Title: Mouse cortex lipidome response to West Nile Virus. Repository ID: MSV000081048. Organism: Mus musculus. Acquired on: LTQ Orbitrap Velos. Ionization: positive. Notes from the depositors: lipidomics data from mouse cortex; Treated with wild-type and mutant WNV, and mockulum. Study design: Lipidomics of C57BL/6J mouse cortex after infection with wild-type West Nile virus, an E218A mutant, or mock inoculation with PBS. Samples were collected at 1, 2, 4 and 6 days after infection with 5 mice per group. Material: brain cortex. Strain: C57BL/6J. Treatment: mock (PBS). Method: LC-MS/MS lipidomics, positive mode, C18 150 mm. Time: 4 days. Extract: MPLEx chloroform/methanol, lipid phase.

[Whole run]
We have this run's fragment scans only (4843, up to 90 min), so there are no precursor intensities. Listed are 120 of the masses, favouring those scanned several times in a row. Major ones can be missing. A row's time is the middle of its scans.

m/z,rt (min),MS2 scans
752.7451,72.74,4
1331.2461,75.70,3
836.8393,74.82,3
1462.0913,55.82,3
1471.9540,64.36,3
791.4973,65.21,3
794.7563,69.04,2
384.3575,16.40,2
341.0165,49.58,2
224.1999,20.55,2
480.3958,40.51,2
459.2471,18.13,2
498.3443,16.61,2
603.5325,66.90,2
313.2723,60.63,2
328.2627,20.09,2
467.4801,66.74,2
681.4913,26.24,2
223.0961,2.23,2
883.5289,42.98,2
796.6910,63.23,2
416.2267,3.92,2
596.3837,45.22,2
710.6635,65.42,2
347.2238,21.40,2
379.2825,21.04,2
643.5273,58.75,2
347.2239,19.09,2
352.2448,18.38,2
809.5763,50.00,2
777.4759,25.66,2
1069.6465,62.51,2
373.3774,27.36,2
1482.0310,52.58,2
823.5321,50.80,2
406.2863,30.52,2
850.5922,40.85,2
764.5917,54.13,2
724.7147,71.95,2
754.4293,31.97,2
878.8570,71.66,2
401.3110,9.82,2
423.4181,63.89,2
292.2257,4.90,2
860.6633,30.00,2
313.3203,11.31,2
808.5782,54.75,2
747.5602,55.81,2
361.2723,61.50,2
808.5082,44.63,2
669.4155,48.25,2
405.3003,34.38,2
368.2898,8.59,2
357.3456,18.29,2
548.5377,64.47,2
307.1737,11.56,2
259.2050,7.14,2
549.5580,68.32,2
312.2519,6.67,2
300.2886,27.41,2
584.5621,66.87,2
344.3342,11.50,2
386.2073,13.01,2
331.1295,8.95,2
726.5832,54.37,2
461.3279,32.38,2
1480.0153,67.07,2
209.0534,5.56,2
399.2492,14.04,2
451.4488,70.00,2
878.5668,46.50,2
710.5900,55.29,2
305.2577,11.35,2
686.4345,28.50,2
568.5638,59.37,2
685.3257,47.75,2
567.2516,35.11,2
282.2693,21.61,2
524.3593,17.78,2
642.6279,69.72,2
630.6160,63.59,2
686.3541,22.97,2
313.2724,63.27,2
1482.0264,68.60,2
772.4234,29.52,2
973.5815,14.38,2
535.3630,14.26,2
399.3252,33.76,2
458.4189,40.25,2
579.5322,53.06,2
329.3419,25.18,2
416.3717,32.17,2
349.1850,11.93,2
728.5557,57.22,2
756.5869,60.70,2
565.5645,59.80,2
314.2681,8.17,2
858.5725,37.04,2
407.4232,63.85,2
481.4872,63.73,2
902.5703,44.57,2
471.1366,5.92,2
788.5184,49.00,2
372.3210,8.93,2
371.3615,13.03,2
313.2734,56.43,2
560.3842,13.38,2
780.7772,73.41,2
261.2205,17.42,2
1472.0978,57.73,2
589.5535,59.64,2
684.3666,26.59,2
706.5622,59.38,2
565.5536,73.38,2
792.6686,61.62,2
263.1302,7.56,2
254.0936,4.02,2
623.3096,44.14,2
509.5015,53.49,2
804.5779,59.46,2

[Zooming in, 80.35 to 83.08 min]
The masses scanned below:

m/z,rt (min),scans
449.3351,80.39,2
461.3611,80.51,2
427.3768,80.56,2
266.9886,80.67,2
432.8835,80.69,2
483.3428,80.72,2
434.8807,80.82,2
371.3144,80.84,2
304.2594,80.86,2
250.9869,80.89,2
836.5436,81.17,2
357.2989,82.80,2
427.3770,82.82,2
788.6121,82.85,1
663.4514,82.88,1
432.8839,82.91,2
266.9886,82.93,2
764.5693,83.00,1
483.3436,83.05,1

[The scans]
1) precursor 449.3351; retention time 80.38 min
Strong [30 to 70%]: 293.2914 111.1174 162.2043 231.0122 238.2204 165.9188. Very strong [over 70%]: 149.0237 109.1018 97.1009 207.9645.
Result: Ion formula probably C26H45N2O4+.

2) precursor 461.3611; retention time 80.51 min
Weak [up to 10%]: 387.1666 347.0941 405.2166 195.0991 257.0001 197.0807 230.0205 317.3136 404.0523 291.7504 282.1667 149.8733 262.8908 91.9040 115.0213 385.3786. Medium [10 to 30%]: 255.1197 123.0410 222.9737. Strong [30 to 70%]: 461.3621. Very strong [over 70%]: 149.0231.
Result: Ion formula probably C29H49O4+.
Annotated peaks: 149.0231 C8H5O3+; 197.0807 C10H13O4+; 461.3621 C29H49O4+ precursor
Candidates for C29H48O4 [M+H]+, with the chance of each: 1-O-decyl 2-O-undecyl benzene-1,2-dicarboxylate, CCCCCCCCCCCOC(=O)c1ccccc1C(=O)OCCCCCCCCCC, p=0.13; 1-O-decyl 2-O-(9-methyldecyl) benzene-1,2-dicarboxylate, CCCCCCCCCCOC(=O)c1ccccc1C(=O)OCCCCCCCCC(C)C, p=0.05; 1-O-hexadecyl 2-O-(3-methylbutyl) benzene-1,2-dicarboxylate, CCCCCCCCCCCCCCCCOC(=O)c1ccccc1C(=O)OCCC(C)C, p=0.03; 2-O-(8-methylnonyl) 1-O-undecyl benzene-1,2-dicarboxylate, CCCCCCCCCCCOC(=O)c1ccccc1C(=O)OCCCCCCCC(C)C, p=0.03; not listed, p=0.76

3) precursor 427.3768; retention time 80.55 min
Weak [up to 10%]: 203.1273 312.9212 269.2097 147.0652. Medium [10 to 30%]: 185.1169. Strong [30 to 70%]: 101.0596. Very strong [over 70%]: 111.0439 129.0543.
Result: C26H51O4+; most likely C26H50O4 as [M+H]+. No structure assigned. Likely class: Fatty Acyls.
Annotated peaks: 101.0596 C5H9O2+; 111.0439 C6H7O2+; 129.0543 C6H9O3+; 147.0652 C6H11O4+; 185.1169 C10H17O3+; 203.1273 C10H19O4+; 269.2097 C16H29O3+ loss of C10H22O
Candidates for C26H50O4 [M+H]+, with the chance of each: bis(8-methylnonyl) hexanedioate, CC(C)CCCCCCCOC(=O)CCCCC(=O)OCCCCCCCC(C)C, p=0.21; didecyl hexanedioate, CCCCCCCCCCOC(=O)CCCCC(=O)OCCCCCCCCCC, p=0.08; bis(5-methyl-2-propan-2-ylhexyl) hexanedioate, CC(C)CCC(COC(=O)CCCCC(=O)OCC(CCC(C)C)C(C)C)C(C)C, p=0.03; not listed, p=0.68

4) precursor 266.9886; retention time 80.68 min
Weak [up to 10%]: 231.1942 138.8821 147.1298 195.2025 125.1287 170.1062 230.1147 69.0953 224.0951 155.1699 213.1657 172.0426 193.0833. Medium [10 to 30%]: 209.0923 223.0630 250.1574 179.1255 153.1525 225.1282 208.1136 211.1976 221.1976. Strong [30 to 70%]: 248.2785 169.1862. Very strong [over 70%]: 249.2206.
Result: Reads as inorganic or metal-containing ion. A better scan would help confirm this.

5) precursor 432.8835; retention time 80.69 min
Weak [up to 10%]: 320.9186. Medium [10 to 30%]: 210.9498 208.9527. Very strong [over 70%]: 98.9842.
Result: Reads as inorganic or metal-containing ion.

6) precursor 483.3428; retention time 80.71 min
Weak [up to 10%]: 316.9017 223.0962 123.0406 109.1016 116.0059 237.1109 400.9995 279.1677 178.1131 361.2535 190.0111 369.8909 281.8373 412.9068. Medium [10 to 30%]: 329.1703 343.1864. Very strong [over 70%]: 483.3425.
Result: Ion formula probably C29H48NaO4+. Another ion of the same compound would help confirm this.

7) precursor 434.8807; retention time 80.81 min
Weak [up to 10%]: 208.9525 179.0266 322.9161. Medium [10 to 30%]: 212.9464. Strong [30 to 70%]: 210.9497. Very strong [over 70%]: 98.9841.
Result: Reads as inorganic or metal-containing ion.

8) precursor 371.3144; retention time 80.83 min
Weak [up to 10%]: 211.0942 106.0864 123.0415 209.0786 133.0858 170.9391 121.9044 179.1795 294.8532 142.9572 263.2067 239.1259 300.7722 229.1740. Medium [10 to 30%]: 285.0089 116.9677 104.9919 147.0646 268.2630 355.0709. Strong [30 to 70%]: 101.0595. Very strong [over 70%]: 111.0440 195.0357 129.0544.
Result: Tentatively Di(2-ethylhexyl) adipate, CCCCC(CC)COC(=O)CCCCC(=O)OCC(CC)CCCC or a related isomer (C22H42O4, [M+H]+). Likely class: Fatty Acyls.
Annotated peaks: 101.0595 C5H9O2+; 111.0440 C6H7O2+; 129.0544 C6H9O3+; 147.0646 C6H11O4+; 179.1795 C13H23+ loss of C9H20O4
Candidates for C22H42O4 [M+H]+, with the chance of each: Di(2-ethylhexyl) adipate, CCCCC(CC)COC(=O)CCCCC(=O)OCC(CC)CCCC, p=0.38; Dioctyl adipate, CCCCCCCCOC(=O)CCCCC(=O)OCCCCCCCC, p=0.05; not listed, p=0.57

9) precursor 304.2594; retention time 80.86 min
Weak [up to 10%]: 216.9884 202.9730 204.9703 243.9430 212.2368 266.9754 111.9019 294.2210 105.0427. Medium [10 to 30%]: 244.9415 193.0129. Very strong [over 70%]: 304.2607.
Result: Ion formula C18H35NNaO+; adduct and structure open. Another ion of the same compound would help confirm this.

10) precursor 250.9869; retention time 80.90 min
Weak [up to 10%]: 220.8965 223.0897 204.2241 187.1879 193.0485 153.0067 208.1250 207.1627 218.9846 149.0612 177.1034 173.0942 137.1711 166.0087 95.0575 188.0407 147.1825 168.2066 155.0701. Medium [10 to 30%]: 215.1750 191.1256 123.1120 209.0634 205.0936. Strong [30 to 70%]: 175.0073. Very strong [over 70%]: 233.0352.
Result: Reads as inorganic or metal-containing ion. A better scan would help confirm this.

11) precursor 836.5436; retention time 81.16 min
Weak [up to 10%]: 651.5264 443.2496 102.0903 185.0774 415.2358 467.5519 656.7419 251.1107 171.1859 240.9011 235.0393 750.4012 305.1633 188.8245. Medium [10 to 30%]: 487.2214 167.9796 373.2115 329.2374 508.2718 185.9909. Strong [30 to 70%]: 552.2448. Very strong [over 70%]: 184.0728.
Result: Ion formula probably C46H79NO10P+.

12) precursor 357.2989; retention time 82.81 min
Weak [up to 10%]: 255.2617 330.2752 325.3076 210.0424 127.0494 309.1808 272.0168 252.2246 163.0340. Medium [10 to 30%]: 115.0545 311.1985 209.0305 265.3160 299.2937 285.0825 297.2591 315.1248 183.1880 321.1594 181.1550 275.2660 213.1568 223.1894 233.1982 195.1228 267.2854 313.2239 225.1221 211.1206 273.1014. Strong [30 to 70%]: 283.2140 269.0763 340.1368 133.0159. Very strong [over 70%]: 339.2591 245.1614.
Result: Ion formula probably C21H41O4+. A better scan would help confirm this. Much of the strong signal is not assigned to this ion.

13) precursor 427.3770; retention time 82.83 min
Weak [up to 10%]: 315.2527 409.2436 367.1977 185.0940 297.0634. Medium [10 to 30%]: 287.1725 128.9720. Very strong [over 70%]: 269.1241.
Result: Ion formula C26H51O4+; adduct and structure open. A better scan would help confirm this. Much of the strong signal is not assigned to this ion.

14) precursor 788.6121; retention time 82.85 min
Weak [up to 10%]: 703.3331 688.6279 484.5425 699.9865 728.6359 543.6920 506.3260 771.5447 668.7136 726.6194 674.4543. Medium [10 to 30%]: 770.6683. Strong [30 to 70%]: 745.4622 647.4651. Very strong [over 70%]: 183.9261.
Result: Ion formula probably C44H87NO8P+.

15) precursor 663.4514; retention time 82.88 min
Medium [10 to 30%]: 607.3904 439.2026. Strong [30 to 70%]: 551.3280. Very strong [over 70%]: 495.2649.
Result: [M+H]+ of C42H63O4P, probably Tris(2,4-di-tert-butylphenyl)phosphate, CC(C)(C)c1ccc(OP(=O)(Oc2ccc(C(C)(C)C)cc2C(C)(C)C)Oc2ccc(C(C)(C)C)cc2C(C)(C)C)c(C(C)(C)C)c1. Likely class: Organic phosphoric acids and derivatives.
Annotated peaks: 439.2026 C26H32O4P+; 495.2649 C30H40O4P+ loss of C12H24; 551.3280 C34H48O4P+ loss of C8H16; 607.3904 C38H56O4P+ loss of C4H8
Candidates for C42H63O4P [M+H]+, with the chance of each: Tris(2,4-di-tert-butylphenyl)phosphate, CC(C)(C)c1ccc(OP(=O)(Oc2ccc(C(C)(C)C)cc2C(C)(C)C)Oc2ccc(C(C)(C)C)cc2C(C)(C)C)c(C(C)(C)C)c1, p=0.80; tris(3,5-ditert-butylphenyl) phosphate, CC(C)(C)c1cc(OP(=O)(Oc2cc(C(C)(C)C)cc(C(C)(C)C)c2)Oc2cc(C(C)(C)C)cc(C(C)(C)C)c2)cc(C(C)(C)C)c1, p=0.04; not listed, p=0.16

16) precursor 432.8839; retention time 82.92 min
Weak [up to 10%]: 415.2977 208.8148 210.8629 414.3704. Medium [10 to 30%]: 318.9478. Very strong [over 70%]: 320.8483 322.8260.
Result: Reads as inorganic or metal-containing ion. A better scan would help confirm this.

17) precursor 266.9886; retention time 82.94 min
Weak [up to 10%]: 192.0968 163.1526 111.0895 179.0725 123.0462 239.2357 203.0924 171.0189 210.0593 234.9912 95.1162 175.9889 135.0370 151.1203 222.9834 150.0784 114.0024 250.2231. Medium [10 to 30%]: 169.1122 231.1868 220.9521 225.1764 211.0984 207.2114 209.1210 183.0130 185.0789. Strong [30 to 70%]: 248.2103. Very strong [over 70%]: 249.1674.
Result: Reads as inorganic or metal-containing ion. A better scan would help confirm this.

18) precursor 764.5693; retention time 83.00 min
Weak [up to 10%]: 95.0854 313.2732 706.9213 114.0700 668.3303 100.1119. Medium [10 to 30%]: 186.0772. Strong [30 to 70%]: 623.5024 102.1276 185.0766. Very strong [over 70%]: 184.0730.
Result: Low-mass fragments fit 102.1276 C6H16N+, 95.0854 C7H11+.

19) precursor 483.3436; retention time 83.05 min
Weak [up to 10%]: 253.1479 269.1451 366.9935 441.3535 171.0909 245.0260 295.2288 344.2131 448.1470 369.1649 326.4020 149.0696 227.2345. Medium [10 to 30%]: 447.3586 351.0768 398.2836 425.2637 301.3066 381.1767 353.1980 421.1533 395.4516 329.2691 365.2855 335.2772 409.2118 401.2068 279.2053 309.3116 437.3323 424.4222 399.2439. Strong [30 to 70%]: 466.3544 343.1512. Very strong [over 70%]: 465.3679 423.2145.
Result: Ion formula probably C29H48NaO4+. Another ion of the same compound would help confirm this.

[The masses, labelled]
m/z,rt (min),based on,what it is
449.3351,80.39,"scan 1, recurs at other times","tentatively C26H45N2O4+ (perhaps background, or a peak's tail)"
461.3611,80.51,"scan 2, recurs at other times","tentatively C29H49O4+ (perhaps background, or a peak's tail)"
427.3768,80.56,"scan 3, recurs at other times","probably C26H50O4 [M+H]+ (perhaps background, or a peak's tail)"
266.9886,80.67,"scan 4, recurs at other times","probably an inorganic or metal-containing ion (perhaps background, or a peak's tail)"
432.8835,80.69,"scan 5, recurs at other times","probably an inorganic or metal-containing ion (perhaps background, or a peak's tail)"
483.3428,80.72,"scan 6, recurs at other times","tentatively C29H48NaO4+ (perhaps background, or a peak's tail)"
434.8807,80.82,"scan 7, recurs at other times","probably an inorganic or metal-containing ion (perhaps background, or a peak's tail)"
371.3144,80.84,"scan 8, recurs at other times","tentatively Di(2-ethylhexyl) adipate or an isomer, C22H42O4 [M+H]+, usually a lab contaminant (perhaps background, or a peak's tail)"
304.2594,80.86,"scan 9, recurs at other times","probably C18H35NNaO+ (perhaps background, or a peak's tail)"
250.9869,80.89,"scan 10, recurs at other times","probably an inorganic or metal-containing ion (perhaps background, or a peak's tail)"
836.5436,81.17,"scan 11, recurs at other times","tentatively C46H79NO10P+ (perhaps background, or a peak's tail)"
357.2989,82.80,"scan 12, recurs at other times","tentatively C21H41O4+ (the spectrum may be mixed) (perhaps background, or a peak's tail)"
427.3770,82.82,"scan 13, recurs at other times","probably C26H51O4+ (the spectrum may be mixed) (perhaps background, or a peak's tail)"
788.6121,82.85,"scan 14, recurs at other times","tentatively C44H87NO8P+ (perhaps background, or a peak's tail)"
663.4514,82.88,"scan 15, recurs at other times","likely Tris(2,4-di-tert-butylphenyl)phosphate, C42H63O4P [M+H]+, usually a lab contaminant (perhaps background, or a peak's tail)"
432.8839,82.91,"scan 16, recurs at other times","probably an inorganic or metal-containing ion (perhaps background, or a peak's tail)"
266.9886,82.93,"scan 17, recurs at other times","probably an inorganic or metal-containing ion (perhaps background, or a peak's tail)"
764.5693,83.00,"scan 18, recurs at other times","unassigned (perhaps background, or a peak's tail)"
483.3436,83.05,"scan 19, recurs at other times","tentatively C29H48NaO4+ (perhaps background, or a peak's tail)"